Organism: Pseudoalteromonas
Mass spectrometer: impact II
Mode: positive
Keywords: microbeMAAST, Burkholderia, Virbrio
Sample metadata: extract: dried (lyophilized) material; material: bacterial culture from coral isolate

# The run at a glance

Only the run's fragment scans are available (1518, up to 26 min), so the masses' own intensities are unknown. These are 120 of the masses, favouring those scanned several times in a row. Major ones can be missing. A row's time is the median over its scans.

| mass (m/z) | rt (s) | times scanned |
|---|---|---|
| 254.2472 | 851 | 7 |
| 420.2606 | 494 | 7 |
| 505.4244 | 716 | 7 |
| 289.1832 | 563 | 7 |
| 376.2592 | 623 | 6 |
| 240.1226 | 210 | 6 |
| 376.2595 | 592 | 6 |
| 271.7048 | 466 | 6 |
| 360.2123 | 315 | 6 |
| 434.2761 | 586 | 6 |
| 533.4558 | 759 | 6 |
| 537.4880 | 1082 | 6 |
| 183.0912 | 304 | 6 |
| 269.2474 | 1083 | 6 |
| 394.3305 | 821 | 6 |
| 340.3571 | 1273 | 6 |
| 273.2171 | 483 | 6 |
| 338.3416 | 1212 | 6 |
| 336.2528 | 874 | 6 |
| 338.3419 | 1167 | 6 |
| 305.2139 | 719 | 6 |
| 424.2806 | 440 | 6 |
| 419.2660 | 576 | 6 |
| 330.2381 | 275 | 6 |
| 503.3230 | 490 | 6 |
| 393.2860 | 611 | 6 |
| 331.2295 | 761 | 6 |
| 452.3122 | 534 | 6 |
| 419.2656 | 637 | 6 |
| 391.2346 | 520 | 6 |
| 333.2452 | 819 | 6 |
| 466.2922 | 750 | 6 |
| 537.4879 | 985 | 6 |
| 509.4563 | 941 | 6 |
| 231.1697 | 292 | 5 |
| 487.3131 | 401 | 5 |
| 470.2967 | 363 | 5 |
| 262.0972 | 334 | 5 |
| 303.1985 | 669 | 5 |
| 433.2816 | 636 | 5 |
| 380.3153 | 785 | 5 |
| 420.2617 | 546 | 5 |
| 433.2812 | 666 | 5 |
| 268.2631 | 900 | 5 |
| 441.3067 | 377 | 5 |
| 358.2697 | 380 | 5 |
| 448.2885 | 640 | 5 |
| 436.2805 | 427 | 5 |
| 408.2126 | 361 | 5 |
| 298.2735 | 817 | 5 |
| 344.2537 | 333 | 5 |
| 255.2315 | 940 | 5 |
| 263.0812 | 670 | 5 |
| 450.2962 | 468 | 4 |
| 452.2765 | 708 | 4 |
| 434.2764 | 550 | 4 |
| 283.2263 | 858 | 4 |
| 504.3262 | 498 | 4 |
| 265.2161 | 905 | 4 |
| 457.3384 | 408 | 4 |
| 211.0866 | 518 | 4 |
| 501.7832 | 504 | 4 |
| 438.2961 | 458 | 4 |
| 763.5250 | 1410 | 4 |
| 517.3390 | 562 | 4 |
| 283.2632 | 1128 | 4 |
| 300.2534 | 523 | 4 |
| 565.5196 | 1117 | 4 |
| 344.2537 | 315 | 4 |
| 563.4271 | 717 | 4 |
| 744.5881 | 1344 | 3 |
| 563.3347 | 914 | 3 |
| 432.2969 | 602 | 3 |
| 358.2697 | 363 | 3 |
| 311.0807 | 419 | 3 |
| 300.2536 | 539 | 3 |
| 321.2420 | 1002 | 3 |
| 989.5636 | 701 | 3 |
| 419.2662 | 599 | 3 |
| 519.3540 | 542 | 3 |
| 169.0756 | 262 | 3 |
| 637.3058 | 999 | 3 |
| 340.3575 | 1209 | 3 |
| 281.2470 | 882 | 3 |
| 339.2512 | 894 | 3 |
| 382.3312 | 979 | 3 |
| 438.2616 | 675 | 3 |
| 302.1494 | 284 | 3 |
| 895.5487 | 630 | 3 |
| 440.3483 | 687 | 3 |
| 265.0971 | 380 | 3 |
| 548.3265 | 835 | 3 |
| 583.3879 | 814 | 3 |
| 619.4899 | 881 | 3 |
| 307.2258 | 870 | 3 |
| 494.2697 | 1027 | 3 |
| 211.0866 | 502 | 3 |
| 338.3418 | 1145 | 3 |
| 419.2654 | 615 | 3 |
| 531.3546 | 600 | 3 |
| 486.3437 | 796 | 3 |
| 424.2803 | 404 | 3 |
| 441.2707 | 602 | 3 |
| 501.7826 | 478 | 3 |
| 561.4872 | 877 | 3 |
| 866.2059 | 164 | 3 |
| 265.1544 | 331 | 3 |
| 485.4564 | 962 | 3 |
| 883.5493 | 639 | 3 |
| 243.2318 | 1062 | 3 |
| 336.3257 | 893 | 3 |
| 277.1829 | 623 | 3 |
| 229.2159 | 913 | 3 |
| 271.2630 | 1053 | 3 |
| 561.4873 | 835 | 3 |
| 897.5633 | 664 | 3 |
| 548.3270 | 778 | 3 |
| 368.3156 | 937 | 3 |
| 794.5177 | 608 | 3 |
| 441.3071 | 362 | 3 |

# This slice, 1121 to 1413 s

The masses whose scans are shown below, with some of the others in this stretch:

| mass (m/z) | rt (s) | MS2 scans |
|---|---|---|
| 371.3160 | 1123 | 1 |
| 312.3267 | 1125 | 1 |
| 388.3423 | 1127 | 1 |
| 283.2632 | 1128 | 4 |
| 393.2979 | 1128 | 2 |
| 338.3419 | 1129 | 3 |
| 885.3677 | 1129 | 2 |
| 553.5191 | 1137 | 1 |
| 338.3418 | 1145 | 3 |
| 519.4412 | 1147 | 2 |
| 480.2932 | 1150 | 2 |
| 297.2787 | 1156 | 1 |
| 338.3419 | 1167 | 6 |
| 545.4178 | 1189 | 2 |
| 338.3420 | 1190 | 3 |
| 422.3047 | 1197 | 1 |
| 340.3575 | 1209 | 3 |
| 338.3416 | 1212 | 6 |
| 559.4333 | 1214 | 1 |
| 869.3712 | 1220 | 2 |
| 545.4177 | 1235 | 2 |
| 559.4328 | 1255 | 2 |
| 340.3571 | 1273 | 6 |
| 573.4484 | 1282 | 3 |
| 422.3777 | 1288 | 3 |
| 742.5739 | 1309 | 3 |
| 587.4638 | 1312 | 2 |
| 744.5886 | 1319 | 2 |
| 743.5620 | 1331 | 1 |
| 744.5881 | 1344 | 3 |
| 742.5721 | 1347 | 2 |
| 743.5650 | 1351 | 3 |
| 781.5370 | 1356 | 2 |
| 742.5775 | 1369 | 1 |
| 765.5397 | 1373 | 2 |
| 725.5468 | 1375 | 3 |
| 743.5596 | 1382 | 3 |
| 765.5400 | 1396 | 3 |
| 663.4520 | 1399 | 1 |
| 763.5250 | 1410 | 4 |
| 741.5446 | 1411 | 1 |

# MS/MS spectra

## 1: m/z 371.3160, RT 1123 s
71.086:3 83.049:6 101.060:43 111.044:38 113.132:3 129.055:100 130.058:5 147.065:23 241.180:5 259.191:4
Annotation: [M+H]+, C22H42O4, CCCCC(CC)COC(=O)CCCCC(=O)OCC(CC)CCCC, Di(2-ethylhexyl) adipate [level 2].
Fragment ions:
  m/z 71.086 C5H11+
  m/z 83.049 C5H7O+
  m/z 101.060 C5H9O2+
  m/z 111.044 C6H7O2+
  m/z 129.055 C6H9O3+
  m/z 147.065 C6H11O4+
  m/z 241.180 C14H25O3+ (*C(=O)CCCCC(=O)OCC(CC)CCCC)
  m/z 259.191 C14H27O4+ (*OC(=O)CCCCC(=O)OCC(CC)CCCC)

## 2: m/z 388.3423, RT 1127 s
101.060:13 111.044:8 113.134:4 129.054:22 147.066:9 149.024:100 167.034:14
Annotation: Appears at about the same time as scan 1, and the two masses fit one molecule, C22H42O4, as [M+H]+ there and [M+NH4]+ here. So this ion is probably C22H46NO4+.

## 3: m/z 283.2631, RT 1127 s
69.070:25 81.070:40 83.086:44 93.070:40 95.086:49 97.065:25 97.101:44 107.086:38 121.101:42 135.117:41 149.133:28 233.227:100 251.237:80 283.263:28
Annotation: Ion formula C18H35O2+; adduct and structure open. (p = 1.00). Likely class: Fatty Acyls.
Fragment ions:
  m/z 69.070 C5H9+
  m/z 81.070 C6H9+
  m/z 83.086 C6H11+
  m/z 93.070 C7H9+
  m/z 95.086 C7H11+
  m/z 97.065 C6H9O+
  m/z 97.101 C7H13+
  m/z 107.086 C8H11+
  m/z 121.101 C9H13+
  m/z 135.117 C10H15+
  m/z 149.133 C11H17+
  m/z 233.227 C17H29+
  m/z 251.237 C17H31O+
  m/z 283.263 C18H35O2+ precursor

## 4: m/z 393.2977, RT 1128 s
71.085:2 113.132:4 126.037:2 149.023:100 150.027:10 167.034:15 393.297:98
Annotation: Likely formula C22H42O4 ([M+Na]+, ion C22H42NaO4+).

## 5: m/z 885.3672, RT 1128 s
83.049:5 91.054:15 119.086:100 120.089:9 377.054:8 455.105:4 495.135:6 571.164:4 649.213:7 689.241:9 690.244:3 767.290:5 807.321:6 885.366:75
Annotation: By mass alone: 119.086 C9H11+, 91.054 C7H7+. Possible markers: 91.054 (benzyl or tropylium).

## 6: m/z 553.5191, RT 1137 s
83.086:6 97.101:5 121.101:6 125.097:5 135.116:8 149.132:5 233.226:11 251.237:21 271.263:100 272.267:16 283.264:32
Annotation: Ion formula C35H69O4+; adduct and structure open. (p = 0.94). Likely class: Fatty Acyls.
Fragment ions:
  m/z 83.086 C6H11+
  m/z 97.101 C7H13+
  m/z 121.101 C9H13+
  m/z 125.097 C8H13O+
  m/z 135.116 C10H15+
  m/z 149.132 C11H17+
  m/z 233.226 C17H29+
  m/z 251.237 C17H31O+
  m/z 271.263 C17H35O2+
  m/z 283.264 C18H35O2+

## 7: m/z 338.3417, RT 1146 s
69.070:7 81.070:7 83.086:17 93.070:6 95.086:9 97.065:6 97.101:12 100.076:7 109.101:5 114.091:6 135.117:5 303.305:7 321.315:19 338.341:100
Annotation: Likely formula C22H43NO ([M+H]+, ion C22H44NO+). (p = 0.96). Likely class: Fatty Acyls.
Fragment ions:
  m/z 69.070 C5H9+
  m/z 81.070 C6H9+
  m/z 83.086 C6H11+
  m/z 93.070 C7H9+
  m/z 95.086 C7H11+
  m/z 97.065 C6H9O+
  m/z 97.101 C7H13+
  m/z 100.076 C5H10NO+
  m/z 109.101 C8H13+
  m/z 114.091 C6H12NO+
  m/z 135.117 C10H15+
  m/z 303.305 C22H39+
  m/z 321.315 C22H41O+
  m/z 338.341 C22H44NO+ precursor

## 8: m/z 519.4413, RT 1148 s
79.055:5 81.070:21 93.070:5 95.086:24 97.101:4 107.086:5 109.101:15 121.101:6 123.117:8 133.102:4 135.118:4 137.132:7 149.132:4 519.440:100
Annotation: Best ion formula, uncertain: C33H59O4+. (p = 0.52).
Fragment ions:
  m/z 79.055 C6H7+
  m/z 81.070 C6H9+
  m/z 93.070 C7H9+
  m/z 95.086 C7H11+
  m/z 97.101 C7H13+
  m/z 107.086 C8H11+
  m/z 109.101 C8H13+
  m/z 121.101 C9H13+
  m/z 123.117 C9H15+
  m/z 133.102 C10H13+
  m/z 135.118 C10H15+
  m/z 137.132 C10H17+
  m/z 149.132 C11H17+
  m/z 519.440 C33H59O4+ precursor

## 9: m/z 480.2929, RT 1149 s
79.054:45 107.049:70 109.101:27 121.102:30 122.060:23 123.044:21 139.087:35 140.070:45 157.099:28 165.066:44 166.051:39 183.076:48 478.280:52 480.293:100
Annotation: By mass alone: 140.070 C7H10NO2+, 139.087 C7H11N2O+, 123.044 C7H7O2+, 122.060 C7H8NO+, 109.101 C8H13+, 107.049 C7H7O+, 79.054 C6H7+.

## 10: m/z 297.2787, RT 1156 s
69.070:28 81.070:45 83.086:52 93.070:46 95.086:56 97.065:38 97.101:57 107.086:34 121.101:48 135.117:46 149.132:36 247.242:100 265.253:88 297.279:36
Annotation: Likely formula C19H36O2 ([M+H]+, ion C19H37O2+). (p = 0.84). Likely class: Fatty Acyls.
Fragment ions:
  m/z 69.070 C5H9+
  m/z 81.070 C6H9+
  m/z 83.086 C6H11+
  m/z 93.070 C7H9+
  m/z 95.086 C7H11+
  m/z 97.065 C6H9O+
  m/z 97.101 C7H13+
  m/z 107.086 C8H11+
  m/z 121.101 C9H13+
  m/z 135.117 C10H15+
  m/z 149.132 C11H17+
  m/z 247.242 C18H31+
  m/z 265.253 C18H33O+
  m/z 297.279 C19H37O2+ precursor

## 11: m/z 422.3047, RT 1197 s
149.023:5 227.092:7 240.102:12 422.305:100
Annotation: Best ion formula, uncertain: C28H40NO2+.

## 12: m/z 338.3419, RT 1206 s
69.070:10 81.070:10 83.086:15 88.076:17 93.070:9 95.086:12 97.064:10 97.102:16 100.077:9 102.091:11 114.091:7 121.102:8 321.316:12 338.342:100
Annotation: A weak lead: FA 22:1 amide, C22H43NO, [M+H]+. (p = 0.52).
Fragment ions:
  m/z 69.070 C5H9+
  m/z 81.070 C6H9+
  m/z 83.086 C6H11+
  m/z 88.076 C4H10NO+
  m/z 93.070 C7H9+
  m/z 95.086 C7H11+
  m/z 97.064 C6H9O+
  m/z 97.102 C7H13+
  m/z 102.091 C5H12NO+
  m/z 114.091 C6H12NO+
  m/z 121.102 C9H13+
  m/z 321.316 C22H41O+
  m/z 338.342 C22H44NO+ precursor

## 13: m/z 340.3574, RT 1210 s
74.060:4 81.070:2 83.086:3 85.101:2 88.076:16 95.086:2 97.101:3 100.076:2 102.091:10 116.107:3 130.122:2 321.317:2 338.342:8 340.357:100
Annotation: [M+H]+ of C22H45NO; probably Docosanamide, CCCCCCCCCCCCCCCCCCCCCC(N)=O or a near isomer. (p = 0.70).
Fragment ions:
  m/z 74.060 C3H8NO+
  m/z 81.070 C6H9+
  m/z 83.086 C6H11+
  m/z 85.101 C6H13+
  m/z 88.076 C4H10NO+
  m/z 95.086 C7H11+
  m/z 97.101 C7H13+
  m/z 100.076 C5H10NO+
  m/z 102.091 C5H12NO+
  m/z 116.107 C6H14NO+
  m/z 130.122 C7H16NO+
  m/z 340.357 C22H46NO+ precursor

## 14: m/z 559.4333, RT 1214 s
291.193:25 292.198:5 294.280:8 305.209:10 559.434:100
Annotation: Best ion formula, uncertain: C33H60NaO5+.
Fragment ions:
  m/z 291.193 C16H28NaO3+
  m/z 305.209 C17H30NaO3+
  m/z 559.434 C33H60NaO5+ precursor

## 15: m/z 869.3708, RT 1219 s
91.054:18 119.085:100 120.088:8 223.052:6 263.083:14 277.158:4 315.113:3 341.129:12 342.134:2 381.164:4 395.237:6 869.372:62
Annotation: Best ion formula, uncertain: C53H59O7P2+. (p = 0.53).
Fragment ions:
  m/z 91.054 C7H7+
  m/z 119.085 C9H11+
  m/z 223.052 C11H12O3P+
  m/z 263.083 C14H16O3P+
  m/z 277.158 C20H21O+
  m/z 341.129 C20H22O3P+
  m/z 395.237 C29H31O+
  m/z 869.372 C53H59O7P2+ precursor

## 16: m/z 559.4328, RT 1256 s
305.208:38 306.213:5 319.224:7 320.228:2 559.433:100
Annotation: Likely formula C33H60O5 ([M+Na]+, ion C33H60NaO5+). (p = 0.84).
Fragment ions:
  m/z 305.208 C17H30NaO3+
  m/z 319.224 C18H32NaO3+
  m/z 559.433 C33H60NaO5+ precursor

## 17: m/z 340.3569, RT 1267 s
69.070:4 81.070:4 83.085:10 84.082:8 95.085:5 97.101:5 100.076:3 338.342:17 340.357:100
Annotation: Best ion formula, uncertain: C22H46NO+. (p = 0.86).
Fragment ions:
  m/z 69.070 C5H9+
  m/z 81.070 C6H9+
  m/z 83.085 C6H11+
  m/z 95.085 C7H11+
  m/z 97.101 C7H13+
  m/z 100.076 C5H10NO+
  m/z 340.357 C22H46NO+ precursor

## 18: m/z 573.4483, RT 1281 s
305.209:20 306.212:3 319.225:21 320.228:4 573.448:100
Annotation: Best ion formula, uncertain: C34H62NaO5+.
Fragment ions:
  m/z 305.209 C17H30NaO3+
  m/z 319.225 C18H32NaO3+
  m/z 573.448 C34H62NaO5+ precursor

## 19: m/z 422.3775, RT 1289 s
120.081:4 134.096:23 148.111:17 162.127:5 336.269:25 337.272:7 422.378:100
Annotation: Likely formula C30H47N ([M+H]+, ion C30H48N+). (p = 0.72). Likely class: Benzene and substituted derivatives.
Fragment ions:
  m/z 120.081 C8H10N+
  m/z 134.096 C9H12N+
  m/z 148.111 C10H14N+
  m/z 162.127 C11H16N+
  m/z 336.269 C24H34N+
  m/z 422.378 C30H48N+ precursor

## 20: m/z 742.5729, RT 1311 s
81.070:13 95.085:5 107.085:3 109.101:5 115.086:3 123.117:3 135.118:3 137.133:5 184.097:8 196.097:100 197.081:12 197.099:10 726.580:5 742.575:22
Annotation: By mass alone: 109.101 C8H13+, 95.085 C7H11+, 81.070 C6H9+.

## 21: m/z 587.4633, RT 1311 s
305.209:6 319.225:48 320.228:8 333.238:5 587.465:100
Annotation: Likely formula C35H64O5 ([M+Na]+, ion C35H64NaO5+). (p = 0.84).
Fragment ions:
  m/z 305.209 C17H30NaO3+
  m/z 319.225 C18H32NaO3+
  m/z 587.465 C35H64NaO5+ precursor

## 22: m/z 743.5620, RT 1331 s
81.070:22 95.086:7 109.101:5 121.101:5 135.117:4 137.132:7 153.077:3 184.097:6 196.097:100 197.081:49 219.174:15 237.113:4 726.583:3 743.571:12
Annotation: By mass alone: 137.132 C10H17+, 95.086 C7H11+, 81.070 C6H9+.

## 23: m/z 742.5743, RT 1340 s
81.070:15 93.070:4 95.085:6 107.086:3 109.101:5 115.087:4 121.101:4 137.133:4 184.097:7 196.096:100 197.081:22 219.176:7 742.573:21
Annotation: By mass alone: 95.085 C7H11+, 81.070 C6H9+.

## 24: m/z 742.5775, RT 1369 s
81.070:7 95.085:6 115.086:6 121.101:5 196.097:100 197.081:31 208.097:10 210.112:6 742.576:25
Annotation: By mass alone: 121.101 C9H13+, 115.086 C5H11N2O+, 95.085 C7H11+, 81.070 C6H9+.

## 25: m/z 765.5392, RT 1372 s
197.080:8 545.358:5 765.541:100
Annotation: Best ion formula, uncertain: C49H74NaO5+. This ion alone may not settle the call. (p = 0.51).
Fragment ions:
  m/z 197.080 C10H13O4+
  m/z 545.358 C34H50NaO4+
  m/z 765.541 C49H74NaO5+ precursor

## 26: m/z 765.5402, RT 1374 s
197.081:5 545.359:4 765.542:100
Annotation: Best ion formula, uncertain: C49H74NaO5+. This ion alone may not settle the call. (p = 0.65).
Fragment ions:
  m/z 197.081 C10H13O4+
  m/z 545.359 C34H50NaO4+
  m/z 765.542 C49H74NaO5+ precursor

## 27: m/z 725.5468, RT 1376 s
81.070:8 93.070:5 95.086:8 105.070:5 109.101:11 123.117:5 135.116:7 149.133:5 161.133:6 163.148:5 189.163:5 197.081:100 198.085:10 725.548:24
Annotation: By mass alone: 161.133 C12H17+, 123.117 C9H15+, 109.101 C8H13+, 105.070 C8H9+, 95.086 C7H11+, 81.070 C6H9+.

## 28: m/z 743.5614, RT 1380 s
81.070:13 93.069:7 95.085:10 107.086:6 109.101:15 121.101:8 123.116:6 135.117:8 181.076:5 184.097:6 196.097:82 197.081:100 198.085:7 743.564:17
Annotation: By mass alone: 135.117 C10H15+, 123.116 C9H15+, 121.101 C9H13+, 109.101 C8H13+, 107.086 C8H11+, 95.085 C7H11+, 93.069 C7H9+, 81.070 C6H9+.

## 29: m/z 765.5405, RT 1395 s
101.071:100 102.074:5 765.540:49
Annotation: Best ion formula, uncertain: C49H74NaO5+. This ion alone may not settle the call. Much of the strong signal is not assigned to this ion.

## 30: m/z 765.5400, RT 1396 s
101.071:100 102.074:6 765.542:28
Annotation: Best ion formula, uncertain: C49H74NaO5+. This ion alone may not settle the call. Much of the strong signal is not assigned to this ion.

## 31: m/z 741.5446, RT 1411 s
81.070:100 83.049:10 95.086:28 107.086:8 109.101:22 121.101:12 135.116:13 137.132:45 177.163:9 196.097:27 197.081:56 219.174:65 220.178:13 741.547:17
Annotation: By mass alone: 137.132 C10H17+, 135.116 C10H15+, 121.101 C9H13+, 109.101 C8H13+, 107.086 C8H11+, 95.086 C7H11+, 83.049 C5H7O+, 81.070 C6H9+.

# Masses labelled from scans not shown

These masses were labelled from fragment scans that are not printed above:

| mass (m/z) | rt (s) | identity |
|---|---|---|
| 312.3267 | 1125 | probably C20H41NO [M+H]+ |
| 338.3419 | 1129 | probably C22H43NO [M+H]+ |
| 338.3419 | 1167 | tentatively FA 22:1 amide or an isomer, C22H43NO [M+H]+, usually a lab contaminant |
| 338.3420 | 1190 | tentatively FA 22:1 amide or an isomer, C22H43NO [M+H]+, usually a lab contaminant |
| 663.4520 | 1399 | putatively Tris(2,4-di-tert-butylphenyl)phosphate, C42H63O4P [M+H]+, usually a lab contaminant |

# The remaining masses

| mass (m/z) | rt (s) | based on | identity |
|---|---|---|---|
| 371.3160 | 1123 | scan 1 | putatively Di(2-ethylhexyl) adipate, C22H42O4 [M+H]+, usually a lab contaminant |
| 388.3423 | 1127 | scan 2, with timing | probably [M+NH4]+ of the molecule that gives 371.3160 (putatively Di(2-ethylhexyl) adipate), usually a lab contaminant |
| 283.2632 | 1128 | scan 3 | C18H35O2+ |
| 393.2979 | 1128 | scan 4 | probably C22H42O4 [M+Na]+ |
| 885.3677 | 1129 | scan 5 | unassigned |
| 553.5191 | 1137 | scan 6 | C35H69O4+ |
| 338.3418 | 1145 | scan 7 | probably C22H43NO [M+H]+ |
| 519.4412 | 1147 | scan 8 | tentatively C33H59O4+ |
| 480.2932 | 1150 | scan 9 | unassigned |
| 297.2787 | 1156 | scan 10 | probably C19H36O2 [M+H]+ |
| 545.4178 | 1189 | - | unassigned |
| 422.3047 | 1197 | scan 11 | tentatively C28H40NO2+ |
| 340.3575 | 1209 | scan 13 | likely Docosanamide or an isomer, C22H45NO [M+H]+, usually a lab contaminant |
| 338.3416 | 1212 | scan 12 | tentatively FA 22:1 amide, C22H43NO [M+H]+, usually a lab contaminant |
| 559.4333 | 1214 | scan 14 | tentatively C33H60NaO5+ |
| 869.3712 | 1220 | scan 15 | tentatively C53H59O7P2+ |
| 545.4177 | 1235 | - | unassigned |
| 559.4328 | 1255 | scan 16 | probably C33H60O5 [M+Na]+ |
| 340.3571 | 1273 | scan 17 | tentatively C22H46NO+ |
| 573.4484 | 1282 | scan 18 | tentatively C34H62NaO5+ |
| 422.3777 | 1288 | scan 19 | probably C30H47N [M+H]+ |
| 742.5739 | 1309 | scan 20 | unassigned |
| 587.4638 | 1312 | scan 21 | probably C35H64O5 [M+Na]+ |
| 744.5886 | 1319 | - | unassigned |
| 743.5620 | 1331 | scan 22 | unassigned |
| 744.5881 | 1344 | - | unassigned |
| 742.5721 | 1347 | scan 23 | unassigned |
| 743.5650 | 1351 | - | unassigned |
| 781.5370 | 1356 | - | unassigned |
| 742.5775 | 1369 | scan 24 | unassigned |
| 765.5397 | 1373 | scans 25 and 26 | tentatively C49H74NaO5+ |
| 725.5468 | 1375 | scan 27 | unassigned |
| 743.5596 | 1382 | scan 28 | unassigned |
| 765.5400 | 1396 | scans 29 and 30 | tentatively C49H74NaO5+ (the spectrum may be mixed) |
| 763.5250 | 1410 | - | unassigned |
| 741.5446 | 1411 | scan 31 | unassigned |

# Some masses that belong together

- At 1123 s, 2 masses probably come from one molecule, putatively Di(2-ethylhexyl) adipate (C22H42O4), usually a lab contaminant: 371.3160 [M+H]+ and 388.3423 [M+NH4]+.